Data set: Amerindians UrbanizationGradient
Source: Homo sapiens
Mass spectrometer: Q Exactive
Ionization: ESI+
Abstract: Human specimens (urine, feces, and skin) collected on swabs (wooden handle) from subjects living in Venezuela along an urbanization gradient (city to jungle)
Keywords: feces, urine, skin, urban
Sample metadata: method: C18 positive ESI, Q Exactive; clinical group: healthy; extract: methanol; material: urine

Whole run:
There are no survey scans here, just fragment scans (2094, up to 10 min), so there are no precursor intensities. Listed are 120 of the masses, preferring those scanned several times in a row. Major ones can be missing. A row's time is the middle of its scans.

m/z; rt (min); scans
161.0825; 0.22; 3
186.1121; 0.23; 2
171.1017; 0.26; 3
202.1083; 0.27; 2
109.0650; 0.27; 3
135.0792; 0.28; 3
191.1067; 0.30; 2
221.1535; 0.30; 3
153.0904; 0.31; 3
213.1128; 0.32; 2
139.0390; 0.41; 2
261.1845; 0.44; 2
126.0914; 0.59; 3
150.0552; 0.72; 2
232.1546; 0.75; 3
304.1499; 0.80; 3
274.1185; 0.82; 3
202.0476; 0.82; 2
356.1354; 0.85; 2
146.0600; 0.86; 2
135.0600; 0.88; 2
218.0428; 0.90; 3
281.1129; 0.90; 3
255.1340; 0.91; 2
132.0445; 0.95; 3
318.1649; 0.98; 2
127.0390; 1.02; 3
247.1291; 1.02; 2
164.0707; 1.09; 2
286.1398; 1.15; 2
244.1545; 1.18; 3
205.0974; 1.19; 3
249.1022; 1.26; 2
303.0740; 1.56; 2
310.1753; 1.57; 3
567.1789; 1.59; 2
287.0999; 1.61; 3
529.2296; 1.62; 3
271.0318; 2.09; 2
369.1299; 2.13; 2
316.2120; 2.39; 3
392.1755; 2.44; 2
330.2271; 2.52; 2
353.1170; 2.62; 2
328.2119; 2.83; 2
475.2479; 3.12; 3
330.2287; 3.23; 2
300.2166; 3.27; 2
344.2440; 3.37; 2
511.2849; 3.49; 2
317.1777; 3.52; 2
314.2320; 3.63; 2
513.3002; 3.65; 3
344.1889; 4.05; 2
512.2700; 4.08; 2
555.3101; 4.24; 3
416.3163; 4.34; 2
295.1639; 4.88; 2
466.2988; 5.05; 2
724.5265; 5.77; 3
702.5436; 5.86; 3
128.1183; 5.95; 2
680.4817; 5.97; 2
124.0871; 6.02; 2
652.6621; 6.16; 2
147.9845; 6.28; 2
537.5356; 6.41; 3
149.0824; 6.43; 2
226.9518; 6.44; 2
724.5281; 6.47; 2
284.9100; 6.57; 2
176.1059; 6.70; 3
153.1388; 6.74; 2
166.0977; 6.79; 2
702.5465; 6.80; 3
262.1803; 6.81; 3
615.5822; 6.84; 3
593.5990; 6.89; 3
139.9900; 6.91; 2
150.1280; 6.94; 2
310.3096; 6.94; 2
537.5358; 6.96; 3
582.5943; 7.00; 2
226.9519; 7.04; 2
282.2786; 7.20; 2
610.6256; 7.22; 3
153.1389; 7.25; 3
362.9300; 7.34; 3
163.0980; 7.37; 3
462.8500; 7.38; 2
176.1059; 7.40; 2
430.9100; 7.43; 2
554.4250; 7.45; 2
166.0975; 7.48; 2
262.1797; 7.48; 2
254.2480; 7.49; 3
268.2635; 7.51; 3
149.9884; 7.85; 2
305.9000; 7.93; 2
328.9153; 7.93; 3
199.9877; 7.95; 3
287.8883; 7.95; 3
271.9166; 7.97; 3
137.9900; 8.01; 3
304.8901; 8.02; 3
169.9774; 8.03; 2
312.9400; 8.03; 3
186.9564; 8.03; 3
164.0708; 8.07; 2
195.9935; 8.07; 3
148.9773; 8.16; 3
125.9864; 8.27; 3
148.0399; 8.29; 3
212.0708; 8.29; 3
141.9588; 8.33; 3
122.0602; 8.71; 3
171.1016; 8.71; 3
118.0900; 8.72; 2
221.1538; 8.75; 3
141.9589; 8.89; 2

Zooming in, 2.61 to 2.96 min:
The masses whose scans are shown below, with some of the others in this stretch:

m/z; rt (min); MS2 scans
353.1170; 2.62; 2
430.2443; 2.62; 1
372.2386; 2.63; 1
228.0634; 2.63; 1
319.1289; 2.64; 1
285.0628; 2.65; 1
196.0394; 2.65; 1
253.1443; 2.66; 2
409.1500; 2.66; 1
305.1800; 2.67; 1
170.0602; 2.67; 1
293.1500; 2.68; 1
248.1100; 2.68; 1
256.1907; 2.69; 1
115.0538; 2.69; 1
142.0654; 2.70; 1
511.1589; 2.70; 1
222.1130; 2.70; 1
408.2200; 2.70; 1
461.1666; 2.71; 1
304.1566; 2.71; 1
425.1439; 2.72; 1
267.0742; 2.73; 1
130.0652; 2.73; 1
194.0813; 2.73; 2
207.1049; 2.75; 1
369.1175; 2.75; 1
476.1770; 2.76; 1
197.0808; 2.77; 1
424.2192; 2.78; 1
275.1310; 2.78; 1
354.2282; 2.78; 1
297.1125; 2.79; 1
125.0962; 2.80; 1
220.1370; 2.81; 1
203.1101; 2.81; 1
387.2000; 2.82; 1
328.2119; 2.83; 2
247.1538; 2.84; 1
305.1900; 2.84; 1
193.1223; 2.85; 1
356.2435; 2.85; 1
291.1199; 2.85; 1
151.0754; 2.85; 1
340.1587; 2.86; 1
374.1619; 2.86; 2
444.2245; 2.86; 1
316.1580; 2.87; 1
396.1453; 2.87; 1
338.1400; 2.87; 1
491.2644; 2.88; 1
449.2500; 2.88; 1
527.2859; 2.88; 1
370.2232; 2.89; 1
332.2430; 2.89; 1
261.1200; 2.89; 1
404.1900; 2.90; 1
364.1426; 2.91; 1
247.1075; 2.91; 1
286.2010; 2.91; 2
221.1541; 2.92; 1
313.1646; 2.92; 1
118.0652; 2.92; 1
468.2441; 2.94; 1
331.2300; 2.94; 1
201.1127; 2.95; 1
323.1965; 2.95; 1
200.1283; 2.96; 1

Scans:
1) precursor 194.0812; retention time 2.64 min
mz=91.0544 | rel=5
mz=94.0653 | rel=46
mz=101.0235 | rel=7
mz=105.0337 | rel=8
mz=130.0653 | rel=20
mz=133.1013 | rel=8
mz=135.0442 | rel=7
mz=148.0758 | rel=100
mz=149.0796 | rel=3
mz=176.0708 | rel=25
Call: Tentatively 4-Anilino-4-oxobutanoic acid, O=C(O)CCC(=O)Nc1ccccc1 (C10H11NO3, [M+H]+).
Structure candidates for C10H11NO3 [M+H]+, most likely first:
4-Anilino-4-oxobutanoic acid, O=C(O)CCC(=O)Nc1ccccc1: 0.55
not listed: 0.45
Annotated peaks:
176.0708: C10H10NO2+ (loss of H2O)
148.0758: C9H10NO+ (loss of CH2O2)
135.0442: C8H7O2+ (loss of C2H5NO)
130.0653: C9H8N+ (loss of CH2O2 + H2O)
105.0337: C7H5O+ (loss of C3H7NO2)
101.0235: C4H5O3+ (loss of C6H7N)
94.0653: C6H8N+
91.0544: C7H7+

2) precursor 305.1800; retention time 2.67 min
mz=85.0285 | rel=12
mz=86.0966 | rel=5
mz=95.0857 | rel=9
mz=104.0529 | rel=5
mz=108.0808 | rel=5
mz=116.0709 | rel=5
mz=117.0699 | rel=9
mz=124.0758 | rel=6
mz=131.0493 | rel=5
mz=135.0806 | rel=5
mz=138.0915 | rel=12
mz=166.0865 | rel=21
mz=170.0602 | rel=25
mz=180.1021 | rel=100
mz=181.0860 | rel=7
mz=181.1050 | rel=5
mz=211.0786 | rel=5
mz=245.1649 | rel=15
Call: By mass alone: 108.0808 C7H10N+, 95.0857 C7H11+, 85.0285 C4H5O2+.

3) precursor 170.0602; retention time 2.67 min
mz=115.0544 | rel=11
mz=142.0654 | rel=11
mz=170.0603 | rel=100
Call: Ion formula C11H8NO+; adduct and structure open.
Structure candidates, most likely first:
3-amino-2-naphthoic acid, Nc1cc2ccccc2cc1C(=O)O as [M+H-H2O]+: 0.13
Indoleacrylic acid, O=C(O)C=Cc1c[nH]c2ccccc12 as [M+H-H2O]+: 0.04
pyrrolo[1,2-a]indol-4-one, O=C1c2ccccc2-n2cccc21 as [M+H]+: 0.04
2H-indeno[1,2-c]pyrrol-4-one, O=C1c2ccccc2-c2c[nH]cc21 as [M+H]+: 0.03
1H-indeno[1,2-b]pyrrol-4-one, O=C1c2ccccc2-c2[nH]ccc21 as [M+H]+: 0.03
not listed: 0.73
Annotated peaks:
170.0603: C11H8NO+ precursor
142.0654: C10H8N+ (loss of CO)
115.0544: C9H7+ (loss of C2HNO)

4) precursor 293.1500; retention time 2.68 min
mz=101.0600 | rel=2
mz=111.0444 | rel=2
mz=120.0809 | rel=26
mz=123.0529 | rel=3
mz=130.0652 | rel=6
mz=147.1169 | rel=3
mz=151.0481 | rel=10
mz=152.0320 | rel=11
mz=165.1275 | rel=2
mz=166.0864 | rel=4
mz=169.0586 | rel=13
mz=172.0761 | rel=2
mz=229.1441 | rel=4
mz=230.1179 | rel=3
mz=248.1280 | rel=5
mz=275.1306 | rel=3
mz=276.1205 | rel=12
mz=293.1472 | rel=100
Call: Precursor loses CH3NO to 248.1280. By mass alone: 147.1169 C11H15+, 130.0652 C9H8N+, 120.0809 C8H10N+, 111.0444 C6H7O2+, 101.0600 C5H9O2+.

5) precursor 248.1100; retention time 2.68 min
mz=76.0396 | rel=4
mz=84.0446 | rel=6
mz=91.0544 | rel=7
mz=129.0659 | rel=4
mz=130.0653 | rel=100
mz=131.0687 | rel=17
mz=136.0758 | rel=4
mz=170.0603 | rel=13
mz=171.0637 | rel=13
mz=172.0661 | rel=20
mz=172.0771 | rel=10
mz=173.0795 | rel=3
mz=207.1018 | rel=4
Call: By mass alone: 130.0653 C9H8N+, 91.0544 C7H7+, 84.0446 C4H6NO+. Formula candidates: C14H18NOS+ 0.10.

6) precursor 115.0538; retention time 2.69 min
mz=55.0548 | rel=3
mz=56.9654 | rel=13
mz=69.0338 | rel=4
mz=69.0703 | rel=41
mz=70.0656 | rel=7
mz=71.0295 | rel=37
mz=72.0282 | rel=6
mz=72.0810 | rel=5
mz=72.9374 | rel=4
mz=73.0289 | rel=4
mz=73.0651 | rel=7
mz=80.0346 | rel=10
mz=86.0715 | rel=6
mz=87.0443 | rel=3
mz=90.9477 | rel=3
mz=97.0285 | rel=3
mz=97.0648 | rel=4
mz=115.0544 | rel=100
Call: No annotation.

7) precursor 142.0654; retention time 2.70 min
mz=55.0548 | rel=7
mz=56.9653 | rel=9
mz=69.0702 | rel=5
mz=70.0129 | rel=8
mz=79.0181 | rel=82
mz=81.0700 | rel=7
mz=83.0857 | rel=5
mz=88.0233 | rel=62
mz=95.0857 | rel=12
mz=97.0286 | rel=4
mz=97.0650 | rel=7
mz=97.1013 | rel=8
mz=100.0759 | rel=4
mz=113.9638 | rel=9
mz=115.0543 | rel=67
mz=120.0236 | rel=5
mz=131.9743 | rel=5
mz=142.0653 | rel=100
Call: Ion formula C10H8N+; adduct and structure open. May be an in-source fragment.

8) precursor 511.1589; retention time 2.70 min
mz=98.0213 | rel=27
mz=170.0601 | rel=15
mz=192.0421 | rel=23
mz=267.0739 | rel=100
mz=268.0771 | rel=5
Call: Best ion formula, uncertain: C26H24N4NaO6+.
Annotated peaks:
192.0421: C11H7NNaO+
170.0601: C11H8NO+
98.0213: C2H5NNaO2+

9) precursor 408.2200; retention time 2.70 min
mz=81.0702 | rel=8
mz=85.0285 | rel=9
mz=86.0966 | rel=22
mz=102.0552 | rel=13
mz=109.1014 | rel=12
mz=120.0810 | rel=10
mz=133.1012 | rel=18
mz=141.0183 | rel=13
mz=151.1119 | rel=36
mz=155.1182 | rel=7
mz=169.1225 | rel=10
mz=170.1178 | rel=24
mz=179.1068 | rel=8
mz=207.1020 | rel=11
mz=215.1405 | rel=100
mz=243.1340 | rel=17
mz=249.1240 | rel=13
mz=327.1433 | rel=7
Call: By mass alone: 170.1178 C9H16NO2+, 169.1225 C10H17O2+, 155.1182 C8H15N2O+, 151.1119 C10H15O+, 133.1012 C10H13+, 120.0810 C8H10N+, 109.1014 C8H13+, 102.0552 C4H8NO2+, 86.0966 C5H12N+, 85.0285 C4H5O2+, 81.0702 C6H9+.

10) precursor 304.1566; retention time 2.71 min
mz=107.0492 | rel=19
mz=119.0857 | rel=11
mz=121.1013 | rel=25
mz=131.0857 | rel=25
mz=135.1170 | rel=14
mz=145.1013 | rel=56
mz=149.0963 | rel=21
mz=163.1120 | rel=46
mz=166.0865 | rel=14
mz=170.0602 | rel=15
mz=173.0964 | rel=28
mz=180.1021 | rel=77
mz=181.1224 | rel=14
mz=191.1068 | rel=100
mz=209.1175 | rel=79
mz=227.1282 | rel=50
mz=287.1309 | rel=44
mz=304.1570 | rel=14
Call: Ion formula C14H26NO4S+; adduct and structure open.
Annotated peaks:
304.1570: C14H26NO4S+ precursor
287.1309: C14H23O4S+ (loss of NH3)
227.1282: C12H19O4+ (loss of C2H7NS)
209.1175: C12H17O3+
191.1068: C12H15O2+
181.1224: C11H17O2+
180.1021: C10H14NO2+
173.0964: C12H13O+
166.0865: C9H12NO2+
163.1120: C11H15O+
149.0963: C10H13O+
145.1013: C11H13+
135.1170: C10H15+
131.0857: C10H11+
121.1013: C9H13+
119.0857: C9H11+
107.0492: C7H7O+

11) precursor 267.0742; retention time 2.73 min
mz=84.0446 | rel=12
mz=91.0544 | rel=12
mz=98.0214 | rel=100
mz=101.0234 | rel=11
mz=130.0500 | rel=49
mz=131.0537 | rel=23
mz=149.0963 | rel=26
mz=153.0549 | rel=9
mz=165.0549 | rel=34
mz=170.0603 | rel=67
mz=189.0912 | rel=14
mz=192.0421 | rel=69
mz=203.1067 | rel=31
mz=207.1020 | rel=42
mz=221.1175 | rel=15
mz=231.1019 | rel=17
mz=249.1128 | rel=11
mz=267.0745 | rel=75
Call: Ion C13H12N2NaO3+, likely [M+Na]+ of C13H12N2O3; structure open.
Structure candidates for C13H12N2O3 [M+Na]+, most likely first:
Indolyl-3-acryloylglycine, O=C(O)CNC(=O)C=Cc1c[nH]c2ccccc12: 0.18
2-[3-(1H-indol-2-yl)prop-2-enoylamino]acetic acid, O=C(O)CNC(=O)C=Cc1cc2ccccc2[nH]1: 0.18
not listed: 0.64
Annotated peaks:
267.0745: C13H12N2NaO3+ precursor
192.0421: C11H7NNaO+ (loss of C2H5NO2)
170.0603: C11H8NO+ (loss of C2H4NNaO2)
165.0549: C9H9O3+
153.0549: C8H9O3+
130.0500: C5H8NO3+
101.0234: C4H5O3+
98.0214: C2H5NNaO2+
91.0544: C7H7+
84.0446: C4H6NO+

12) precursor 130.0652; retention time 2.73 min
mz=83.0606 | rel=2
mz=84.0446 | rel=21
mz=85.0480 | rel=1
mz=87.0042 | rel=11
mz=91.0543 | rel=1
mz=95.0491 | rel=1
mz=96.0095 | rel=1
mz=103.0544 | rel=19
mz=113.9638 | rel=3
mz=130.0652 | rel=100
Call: Ion formula C9H8N+; adduct and structure open. This scan alone may not settle the call.

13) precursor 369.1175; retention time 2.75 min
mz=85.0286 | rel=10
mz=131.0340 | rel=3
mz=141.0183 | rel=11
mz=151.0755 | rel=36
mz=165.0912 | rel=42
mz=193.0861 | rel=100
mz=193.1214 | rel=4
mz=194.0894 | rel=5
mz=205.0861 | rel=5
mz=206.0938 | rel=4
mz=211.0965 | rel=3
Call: Best ion formula, uncertain: C17H21O9+. This scan alone may not settle the call.
Annotated peaks:
205.0861: C12H13O3+
193.0861: C11H13O3+
165.0912: C10H13O2+
151.0755: C9H11O2+
141.0183: C6H5O4+
85.0286: C4H5O2+

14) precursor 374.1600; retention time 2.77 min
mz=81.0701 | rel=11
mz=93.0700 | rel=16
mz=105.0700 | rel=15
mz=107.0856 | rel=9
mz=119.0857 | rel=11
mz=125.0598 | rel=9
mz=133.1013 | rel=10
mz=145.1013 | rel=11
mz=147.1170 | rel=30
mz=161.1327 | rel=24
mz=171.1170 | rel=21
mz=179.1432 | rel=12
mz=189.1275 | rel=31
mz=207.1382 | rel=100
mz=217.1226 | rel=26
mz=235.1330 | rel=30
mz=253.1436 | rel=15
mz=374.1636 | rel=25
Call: The ion is best explained as C20H24NO6+.
Annotated peaks:
374.1636: C20H24NO6+ precursor
253.1436: C14H21O4+
235.1330: C14H19O3+
217.1226: C14H17O2+
207.1382: C13H19O2+
189.1275: C13H17O+
179.1432: C12H19O+
171.1170: C13H15+
161.1327: C12H17+
147.1170: C11H15+
145.1013: C11H13+
133.1013: C10H13+
125.0598: C7H9O2+
119.0857: C9H11+
107.0856: C8H11+
105.0700: C8H9+
93.0700: C7H9+
81.0701: C6H9+

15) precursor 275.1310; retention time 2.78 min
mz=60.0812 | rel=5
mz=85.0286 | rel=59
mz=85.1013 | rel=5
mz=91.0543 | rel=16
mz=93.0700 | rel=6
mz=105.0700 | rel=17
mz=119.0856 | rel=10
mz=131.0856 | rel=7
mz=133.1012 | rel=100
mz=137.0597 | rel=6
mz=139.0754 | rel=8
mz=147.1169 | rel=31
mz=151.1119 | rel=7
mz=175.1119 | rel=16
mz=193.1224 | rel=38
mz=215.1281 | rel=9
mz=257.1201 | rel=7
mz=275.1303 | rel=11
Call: Tentatively chlorpheniramine, CN(C)CCC(c1ccc(Cl)cc1)c1ccccn1 (C16H19ClN2, [M+H]+). This scan alone may not settle the call.
Structure candidates for C16H19ClN2 [M+H]+, most likely first:
chlorpheniramine, CN(C)CCC(c1ccc(Cl)cc1)c1ccccn1: 0.51
CN(C)CCC(c1cccc(Cl)c1)c1ccccn1: 0.03
not listed: 0.46
Annotated peaks:
275.1303: C16H20ClN2+ precursor
147.1169: C11H15+
133.1012: C10H13+
131.0856: C10H11+
119.0856: C9H11+
105.0700: C8H9+
93.0700: C7H9+
91.0543: C7H7+
85.1013: C6H13+
60.0812: C3H10N+

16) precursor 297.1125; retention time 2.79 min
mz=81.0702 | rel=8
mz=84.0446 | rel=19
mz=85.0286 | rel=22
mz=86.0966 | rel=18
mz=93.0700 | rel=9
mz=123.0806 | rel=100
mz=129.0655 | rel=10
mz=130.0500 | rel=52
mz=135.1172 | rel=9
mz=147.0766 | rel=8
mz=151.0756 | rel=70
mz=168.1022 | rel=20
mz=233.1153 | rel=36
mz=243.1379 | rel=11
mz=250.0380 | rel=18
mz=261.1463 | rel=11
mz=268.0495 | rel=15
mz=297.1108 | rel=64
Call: Appears at about the same time as scan 15, and together they fit one molecule, C16H19ClN2, as [M+H]+ there and [M+Na]+ here. Without that clue: By mass alone: 147.0766 C5H11N2O3+, 130.0500 C5H8NO3+, 129.0655 C5H9N2O2+, 123.0806 C8H11O+, 93.0700 C7H9+, 86.0966 C5H12N+, 85.0286 C4H5O2+, 84.0446 C4H6NO+, 81.0702 C6H9+.

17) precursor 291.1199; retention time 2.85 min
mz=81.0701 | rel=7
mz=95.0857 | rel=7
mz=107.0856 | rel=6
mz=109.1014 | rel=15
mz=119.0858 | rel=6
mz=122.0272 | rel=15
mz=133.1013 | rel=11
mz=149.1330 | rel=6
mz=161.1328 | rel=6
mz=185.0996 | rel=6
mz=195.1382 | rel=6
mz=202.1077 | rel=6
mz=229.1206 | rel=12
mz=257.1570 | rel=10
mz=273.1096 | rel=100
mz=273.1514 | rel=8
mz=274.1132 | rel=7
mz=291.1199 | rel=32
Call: Ion C14H20NaO5+, likely [M+Na]+ of C14H20O5; structure open.
Annotated peaks:
291.1199: C14H20NaO5+ precursor
273.1096: C14H18NaO4+ (loss of H2O)
229.1206: C13H18NaO2+ (loss of CH2O3)
195.1382: C12H19O2+ (loss of C2HNaO3)
161.1328: C12H17+
149.1330: C11H17+
133.1013: C10H13+
119.0858: C9H11+
109.1014: C8H13+
107.0856: C8H11+
95.0857: C7H11+
81.0701: C6H9+

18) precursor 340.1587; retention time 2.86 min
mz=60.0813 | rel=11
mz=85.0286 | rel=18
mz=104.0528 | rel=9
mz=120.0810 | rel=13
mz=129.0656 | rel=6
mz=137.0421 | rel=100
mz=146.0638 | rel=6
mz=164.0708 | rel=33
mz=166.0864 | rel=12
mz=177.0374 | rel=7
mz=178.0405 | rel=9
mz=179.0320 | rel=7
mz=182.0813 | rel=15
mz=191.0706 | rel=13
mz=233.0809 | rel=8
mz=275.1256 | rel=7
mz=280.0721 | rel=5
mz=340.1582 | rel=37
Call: Best ion formula, uncertain: C17H26NO4S+. This scan alone may not settle the call.
Structure candidates for C17H26NO4S [M]+, most likely first:
CSC(CC(=O)OC(CC(=O)O)C[N+](C)(C)C)c1ccccc1 (in silico): 0.13
not listed: 0.87
Annotated peaks:
340.1582: C17H26NO4S+ precursor
233.0809: C13H13O4+
191.0706: C11H11O3+
182.0813: C9H12NO3+
177.0374: C10H9OS+
166.0864: C9H12NO2+
164.0708: C9H10NO2+
146.0638: C6H12NOS+
137.0421: C8H9S+
120.0810: C8H10N+
104.0528: C4H10NS+
85.0286: C4H5O2+
60.0813: C3H10N+

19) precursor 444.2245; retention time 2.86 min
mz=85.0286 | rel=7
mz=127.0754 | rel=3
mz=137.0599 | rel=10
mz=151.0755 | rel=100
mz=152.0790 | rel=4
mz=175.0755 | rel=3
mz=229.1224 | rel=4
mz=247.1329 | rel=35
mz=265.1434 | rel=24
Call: Level 3: related to the [M+NH4]+ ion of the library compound, COc1c(CCC(=O)O)cccc1OC1OC(CO)C(O)C(O)C1O, with +C5H8 (+68.0626 Da). Formula C21H30O9, [M+NH4]+. The link is tentative.
Annotated peaks:
265.1434: C15H21O4+
247.1329: C15H19O3+
151.0755: C9H11O2+
137.0599: C8H9O2+
85.0286: C4H5O2+

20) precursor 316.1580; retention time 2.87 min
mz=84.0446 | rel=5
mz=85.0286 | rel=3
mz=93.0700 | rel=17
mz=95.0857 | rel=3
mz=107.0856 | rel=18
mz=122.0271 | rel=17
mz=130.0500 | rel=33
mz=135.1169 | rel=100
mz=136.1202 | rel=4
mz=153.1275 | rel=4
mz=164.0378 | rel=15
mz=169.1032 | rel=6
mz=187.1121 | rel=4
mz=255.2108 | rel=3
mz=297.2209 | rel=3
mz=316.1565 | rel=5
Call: Best ion formula, uncertain: C15H26NO4S+. This scan alone may not settle the call.
Annotated peaks:
316.1565: C15H26NO4S+ precursor
164.0378: C5H10NO3S+
135.1169: C10H15+
130.0500: C5H8NO3+
122.0271: C3H8NO2S+
107.0856: C8H11+
93.0700: C7H9+
84.0446: C4H6NO+

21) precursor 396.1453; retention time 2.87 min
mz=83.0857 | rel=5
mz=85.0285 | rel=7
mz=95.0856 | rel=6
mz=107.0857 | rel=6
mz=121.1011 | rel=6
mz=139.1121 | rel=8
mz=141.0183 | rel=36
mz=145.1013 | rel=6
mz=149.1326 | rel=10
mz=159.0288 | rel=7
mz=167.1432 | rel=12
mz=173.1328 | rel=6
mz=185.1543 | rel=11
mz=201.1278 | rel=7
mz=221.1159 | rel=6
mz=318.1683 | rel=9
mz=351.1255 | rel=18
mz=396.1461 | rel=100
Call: Ion formula C17H27NNaO6S+; adduct and structure open. Another ion of the same compound would help confirm this.
Annotated peaks:
396.1461: C17H27NNaO6S+ precursor
351.1255: C16H24NaO5S+ (loss of CH3NO)
318.1683: C16H25NNaO4+ (loss of CH2O2S)
221.1159: C11H18NaO3+
201.1278: C14H17O+
185.1543: C11H21O2+
173.1328: C13H17+
167.1432: C11H19O+
159.0288: C6H7O5+
149.1326: C11H17+
145.1013: C11H13+
141.0183: C6H5O4+
139.1121: C9H15O+
121.1011: C9H13+
107.0857: C8H11+
95.0856: C7H11+
85.0285: C4H5O2+
83.0857: C6H11+

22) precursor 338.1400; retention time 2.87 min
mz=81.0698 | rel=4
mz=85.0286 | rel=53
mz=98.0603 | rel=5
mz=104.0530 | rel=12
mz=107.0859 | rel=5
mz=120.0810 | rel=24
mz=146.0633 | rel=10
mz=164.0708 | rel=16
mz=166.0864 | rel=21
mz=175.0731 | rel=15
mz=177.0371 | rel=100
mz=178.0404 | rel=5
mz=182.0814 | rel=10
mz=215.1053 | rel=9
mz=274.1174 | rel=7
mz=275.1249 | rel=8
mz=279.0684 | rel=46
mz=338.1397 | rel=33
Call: By mass alone: 120.0810 C8H10N+, 85.0286 C4H5O2+.

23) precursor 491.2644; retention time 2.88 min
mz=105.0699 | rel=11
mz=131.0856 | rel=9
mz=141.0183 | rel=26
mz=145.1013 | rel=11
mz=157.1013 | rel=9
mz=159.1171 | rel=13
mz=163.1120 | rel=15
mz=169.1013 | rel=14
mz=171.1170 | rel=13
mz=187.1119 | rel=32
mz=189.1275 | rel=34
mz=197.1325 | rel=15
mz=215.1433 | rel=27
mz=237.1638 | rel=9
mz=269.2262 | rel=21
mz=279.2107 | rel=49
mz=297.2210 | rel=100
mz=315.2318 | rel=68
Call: Ion formula C27H39O8+; adduct and structure open.
Annotated peaks:
315.2318: C21H31O2+
297.2210: C21H29O+
279.2107: C21H27+
269.2262: C20H29+
237.1638: C18H21+
215.1433: C15H19O+
197.1325: C15H17+
189.1275: C13H17O+
187.1119: C13H15O+
171.1170: C13H15+
169.1013: C13H13+
163.1120: C11H15O+
159.1171: C12H15+
157.1013: C12H13+
145.1013: C11H13+
141.0183: C6H5O4+
131.0856: C10H11+
105.0699: C8H9+

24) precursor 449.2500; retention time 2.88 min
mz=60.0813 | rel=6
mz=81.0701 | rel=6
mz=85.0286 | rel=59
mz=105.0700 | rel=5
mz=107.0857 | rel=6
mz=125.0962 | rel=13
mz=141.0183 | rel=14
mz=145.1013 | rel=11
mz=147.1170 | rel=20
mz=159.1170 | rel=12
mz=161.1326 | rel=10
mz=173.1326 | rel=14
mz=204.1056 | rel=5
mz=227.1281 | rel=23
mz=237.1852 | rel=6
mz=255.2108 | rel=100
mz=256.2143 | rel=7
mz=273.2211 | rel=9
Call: Formula candidates: C20H37N2O9+ 0.67. Assuming C20H37N2O9+: assigned ions: 273.2211 C19H29O+, 255.2108 C19H27+, 237.1852 C15H25O2+, 227.1281 C12H19O4+, 173.1326 C13H17+, 161.1326 C12H17+, 159.1170 C12H15+, 147.1170 C11H15+, 145.1013 C11H13+, 141.0183 C6H5O4+, 125.0962 C8H13O+, 107.0857 C8H11+, 105.0700 C8H9+, 85.0286 C4H5O2+, 81.0701 C6H9+, 60.0813 C3H10N+.

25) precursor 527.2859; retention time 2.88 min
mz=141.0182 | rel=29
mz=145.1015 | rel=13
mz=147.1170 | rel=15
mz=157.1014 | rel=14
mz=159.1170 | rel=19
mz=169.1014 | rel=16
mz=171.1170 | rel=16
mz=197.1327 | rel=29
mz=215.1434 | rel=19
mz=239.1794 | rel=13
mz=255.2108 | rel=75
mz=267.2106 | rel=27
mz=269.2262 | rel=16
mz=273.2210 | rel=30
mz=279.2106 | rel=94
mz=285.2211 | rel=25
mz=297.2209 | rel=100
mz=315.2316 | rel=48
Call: Ion C27H43O10+, likely [M+H]+ of C27H42O10; structure open.
Annotated peaks:
315.2316: C21H31O2+
297.2209: C21H29O+
285.2211: C20H29O+
279.2106: C21H27+
273.2210: C19H29O+
269.2262: C20H29+
267.2106: C20H27+
255.2108: C19H27+
239.1794: C18H23+
215.1434: C15H19O+
197.1327: C15H17+
171.1170: C13H15+
169.1014: C13H13+
159.1170: C12H15+
157.1014: C12H13+
147.1170: C11H15+
145.1015: C11H13+
141.0182: C6H5O4+

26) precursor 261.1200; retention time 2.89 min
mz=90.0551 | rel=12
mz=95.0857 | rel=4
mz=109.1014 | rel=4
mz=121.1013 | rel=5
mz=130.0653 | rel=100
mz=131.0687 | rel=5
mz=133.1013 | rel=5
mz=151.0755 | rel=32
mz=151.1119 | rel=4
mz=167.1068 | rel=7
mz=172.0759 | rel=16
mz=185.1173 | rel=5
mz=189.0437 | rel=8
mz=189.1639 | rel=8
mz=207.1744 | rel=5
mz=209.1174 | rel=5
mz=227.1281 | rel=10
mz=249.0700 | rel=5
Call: By mass alone: 90.0551 C3H8NO2+.

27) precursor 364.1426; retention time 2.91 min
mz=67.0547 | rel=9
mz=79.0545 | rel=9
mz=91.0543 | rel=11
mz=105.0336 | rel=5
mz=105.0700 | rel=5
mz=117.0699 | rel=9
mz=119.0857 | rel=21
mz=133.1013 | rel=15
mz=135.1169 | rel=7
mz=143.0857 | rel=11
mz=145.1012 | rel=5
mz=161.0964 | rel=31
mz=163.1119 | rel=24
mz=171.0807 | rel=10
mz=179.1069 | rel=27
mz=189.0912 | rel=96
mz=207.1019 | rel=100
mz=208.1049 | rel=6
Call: Formula candidates: C15H26NO7S+ 0.84. Assuming C15H26NO7S+: fragment formulas: 207.1019 C12H15O3+, 189.0912 C12H13O2+, 179.1069 C11H15O2+, 171.0807 C12H11O+, 163.1119 C11H15O+, 161.0964 C11H13O+, 145.1012 C11H13+, 143.0857 C11H11+, 135.1169 C10H15+, 133.1013 C10H13+, 119.0857 C9H11+, 117.0699 C9H9+, 105.0700 C8H9+, 105.0336 C7H5O+, 91.0543 C7H7+, 79.0545 C6H7+, 67.0547 C5H7+.

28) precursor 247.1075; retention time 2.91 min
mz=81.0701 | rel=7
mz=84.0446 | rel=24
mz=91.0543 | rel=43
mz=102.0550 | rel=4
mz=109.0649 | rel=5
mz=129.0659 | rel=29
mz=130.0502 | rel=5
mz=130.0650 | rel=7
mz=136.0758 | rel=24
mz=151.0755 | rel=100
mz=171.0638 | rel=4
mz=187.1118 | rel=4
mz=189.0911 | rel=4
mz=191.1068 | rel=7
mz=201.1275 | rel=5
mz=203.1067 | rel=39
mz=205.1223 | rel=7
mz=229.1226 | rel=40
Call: Tentatively Antineoplaston A10, O=C1CCC(NC(=O)Cc2ccccc2)C(=O)N1 or a related isomer (C13H14N2O3, [M+H]+).
Structure candidates, most likely first:
Antineoplaston A10, O=C1CCC(NC(=O)Cc2ccccc2)C(=O)N1 as [M+H]+: 0.36
Phenylacetylglutamine, NC(=O)CCC(NC(=O)Cc1ccccc1)C(=O)O as [M+H-H2O]+: 0.26
O=C1CCC(NC(=O)C2=CC=CCC=C2)C(=O)N1 as [M+H]+: 0.03
not listed: 0.35
Annotated peaks:
191.1068: C12H15O2+ (loss of CN2O)
151.0755: C9H11O2+ (loss of C4H4N2O)
136.0758: C8H10NO+
130.0650: C9H8N+
130.0502: C5H8NO3+
129.0659: C5H9N2O2+
109.0649: C7H9O+
91.0543: C7H7+
84.0446: C4H6NO+
81.0701: C6H9+

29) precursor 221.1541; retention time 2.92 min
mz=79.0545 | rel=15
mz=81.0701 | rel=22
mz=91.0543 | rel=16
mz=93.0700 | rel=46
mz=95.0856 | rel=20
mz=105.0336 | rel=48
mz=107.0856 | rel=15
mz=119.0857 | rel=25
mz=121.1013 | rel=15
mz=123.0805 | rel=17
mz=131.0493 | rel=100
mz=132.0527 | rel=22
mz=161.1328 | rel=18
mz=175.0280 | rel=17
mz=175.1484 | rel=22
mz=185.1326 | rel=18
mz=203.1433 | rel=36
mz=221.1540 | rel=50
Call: Ion formula C14H21O2+; adduct and structure open.
Annotated peaks:
221.1540: C14H21O2+ precursor
203.1433: C14H19O+ (loss of H2O)
185.1326: C14H17+ (loss of 2 H2O)
175.1484: C13H19+ (loss of CH2O2)
161.1328: C12H17+ (loss of C2H4O2)
123.0805: C8H11O+ (loss of C6H10O)
121.1013: C9H13+
119.0857: C9H11+
107.0856: C8H11+
105.0336: C7H5O+
95.0856: C7H11+
93.0700: C7H9+
91.0543: C7H7+
81.0701: C6H9+
79.0545: C6H7+

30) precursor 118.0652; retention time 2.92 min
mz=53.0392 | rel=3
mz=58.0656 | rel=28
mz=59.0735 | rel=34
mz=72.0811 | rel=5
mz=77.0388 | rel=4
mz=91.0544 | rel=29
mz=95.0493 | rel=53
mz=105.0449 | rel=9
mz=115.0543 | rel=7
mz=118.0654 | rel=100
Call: Ion formula C8H8N+; adduct and structure open.

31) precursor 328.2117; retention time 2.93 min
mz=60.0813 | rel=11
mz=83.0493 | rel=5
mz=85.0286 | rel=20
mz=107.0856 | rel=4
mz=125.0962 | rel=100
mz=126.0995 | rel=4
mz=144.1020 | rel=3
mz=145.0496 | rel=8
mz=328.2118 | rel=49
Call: Best ion formula, uncertain: C17H30NO5+.
Annotated peaks:
328.2118: C17H30NO5+ precursor
145.0496: C6H9O4+
125.0962: C8H13O+
107.0856: C8H11+
85.0286: C4H5O2+
83.0493: C5H7O+
60.0813: C3H10N+

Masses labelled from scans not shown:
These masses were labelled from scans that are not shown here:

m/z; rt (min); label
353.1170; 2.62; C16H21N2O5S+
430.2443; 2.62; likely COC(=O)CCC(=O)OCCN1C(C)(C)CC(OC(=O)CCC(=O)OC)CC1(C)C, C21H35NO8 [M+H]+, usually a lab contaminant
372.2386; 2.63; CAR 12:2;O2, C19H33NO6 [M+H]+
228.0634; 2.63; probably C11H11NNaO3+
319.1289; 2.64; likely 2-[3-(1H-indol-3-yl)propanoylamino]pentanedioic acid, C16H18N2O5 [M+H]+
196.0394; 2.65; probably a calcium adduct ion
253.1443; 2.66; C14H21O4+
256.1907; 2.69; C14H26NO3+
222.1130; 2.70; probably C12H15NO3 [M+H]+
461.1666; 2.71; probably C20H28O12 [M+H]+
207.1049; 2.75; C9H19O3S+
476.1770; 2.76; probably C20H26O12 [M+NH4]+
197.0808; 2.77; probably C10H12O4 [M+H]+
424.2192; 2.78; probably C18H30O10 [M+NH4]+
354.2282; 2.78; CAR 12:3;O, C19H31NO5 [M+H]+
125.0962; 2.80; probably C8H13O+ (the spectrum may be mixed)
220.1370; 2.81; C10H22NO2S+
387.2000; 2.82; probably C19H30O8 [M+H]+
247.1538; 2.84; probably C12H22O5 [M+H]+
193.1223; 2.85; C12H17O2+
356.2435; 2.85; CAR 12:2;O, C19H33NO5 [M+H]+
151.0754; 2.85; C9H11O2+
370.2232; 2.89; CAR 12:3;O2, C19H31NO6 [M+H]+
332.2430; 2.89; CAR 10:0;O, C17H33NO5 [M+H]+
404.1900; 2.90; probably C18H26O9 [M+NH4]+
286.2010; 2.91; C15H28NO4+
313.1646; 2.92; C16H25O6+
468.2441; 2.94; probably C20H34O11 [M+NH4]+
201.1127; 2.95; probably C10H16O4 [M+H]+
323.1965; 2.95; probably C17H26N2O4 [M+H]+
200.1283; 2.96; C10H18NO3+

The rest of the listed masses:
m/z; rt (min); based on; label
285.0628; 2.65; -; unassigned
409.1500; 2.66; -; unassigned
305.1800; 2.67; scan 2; unassigned
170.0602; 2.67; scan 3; C11H8NO+
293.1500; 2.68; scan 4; unassigned
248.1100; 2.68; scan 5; unassigned
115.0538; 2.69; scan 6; unassigned
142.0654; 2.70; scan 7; probably C10H8N+
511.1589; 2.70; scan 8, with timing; probably [2M+Na]+ of the molecule that gives 267.0742 (C13H12N2O3)
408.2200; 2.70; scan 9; unassigned
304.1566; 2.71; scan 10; C14H26NO4S+
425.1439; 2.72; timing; probably [M+H-2H2O]+ of the molecule that gives 461.1666 (C20H28O12)
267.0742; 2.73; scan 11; probably C13H12N2O3 [M+Na]+
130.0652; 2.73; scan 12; probably C9H8N+
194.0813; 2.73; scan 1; tentatively 4-Anilino-4-oxobutanoic acid, C10H11NO3 [M+H]+
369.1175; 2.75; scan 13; tentatively C17H21O9+
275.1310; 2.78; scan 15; tentatively chlorpheniramine, C16H19ClN2 [M+H]+
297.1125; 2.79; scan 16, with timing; probably [M+Na]+ of the molecule that gives 275.1310 (tentatively chlorpheniramine)
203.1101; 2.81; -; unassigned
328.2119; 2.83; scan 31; tentatively C17H30NO5+
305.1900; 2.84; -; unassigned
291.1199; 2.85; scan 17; probably C14H20O5 [M+Na]+
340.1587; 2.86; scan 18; tentatively C17H26NO4S+
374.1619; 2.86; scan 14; C20H24NO6+
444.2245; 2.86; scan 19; probably C21H30O9 [M+NH4]+
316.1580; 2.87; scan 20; tentatively C15H26NO4S+
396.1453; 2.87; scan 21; probably C17H27NNaO6S+
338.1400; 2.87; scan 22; unassigned
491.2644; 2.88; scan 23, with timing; probably [M+H-2H2O]+ of the molecule that gives 527.2859 (C27H42O10)
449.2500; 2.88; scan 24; unassigned
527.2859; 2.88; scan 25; probably C27H42O10 [M+H]+
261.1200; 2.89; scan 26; unassigned
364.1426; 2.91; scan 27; unassigned
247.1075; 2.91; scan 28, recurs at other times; tentatively Antineoplaston A10 or an isomer, C13H14N2O3 [M+H]+ (perhaps background, or a peak's tail)
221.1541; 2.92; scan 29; C14H21O2+
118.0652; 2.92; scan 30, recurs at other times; probably C8H8N+ (perhaps background, or a peak's tail)
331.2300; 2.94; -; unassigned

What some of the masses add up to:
- At 2.71 min, 2 masses probably come from one molecule, C20H28O12: 461.1666 [M+H]+ and 425.1439 [M+H-2H2O]+.
- At 2.73 min, 2 masses probably come from one molecule, C13H12N2O3: 267.0742 [M+Na]+ and 511.1589 [2M+Na]+.
- At 2.78 min, 2 masses probably come from one molecule, tentatively chlorpheniramine (C16H19ClN2): 275.1310 [M+H]+ and 297.1125 [M+Na]+.
- At 2.88 min, 2 masses probably come from one molecule, C27H42O10: 527.2859 [M+H]+ and 491.2644 [M+H-2H2O]+.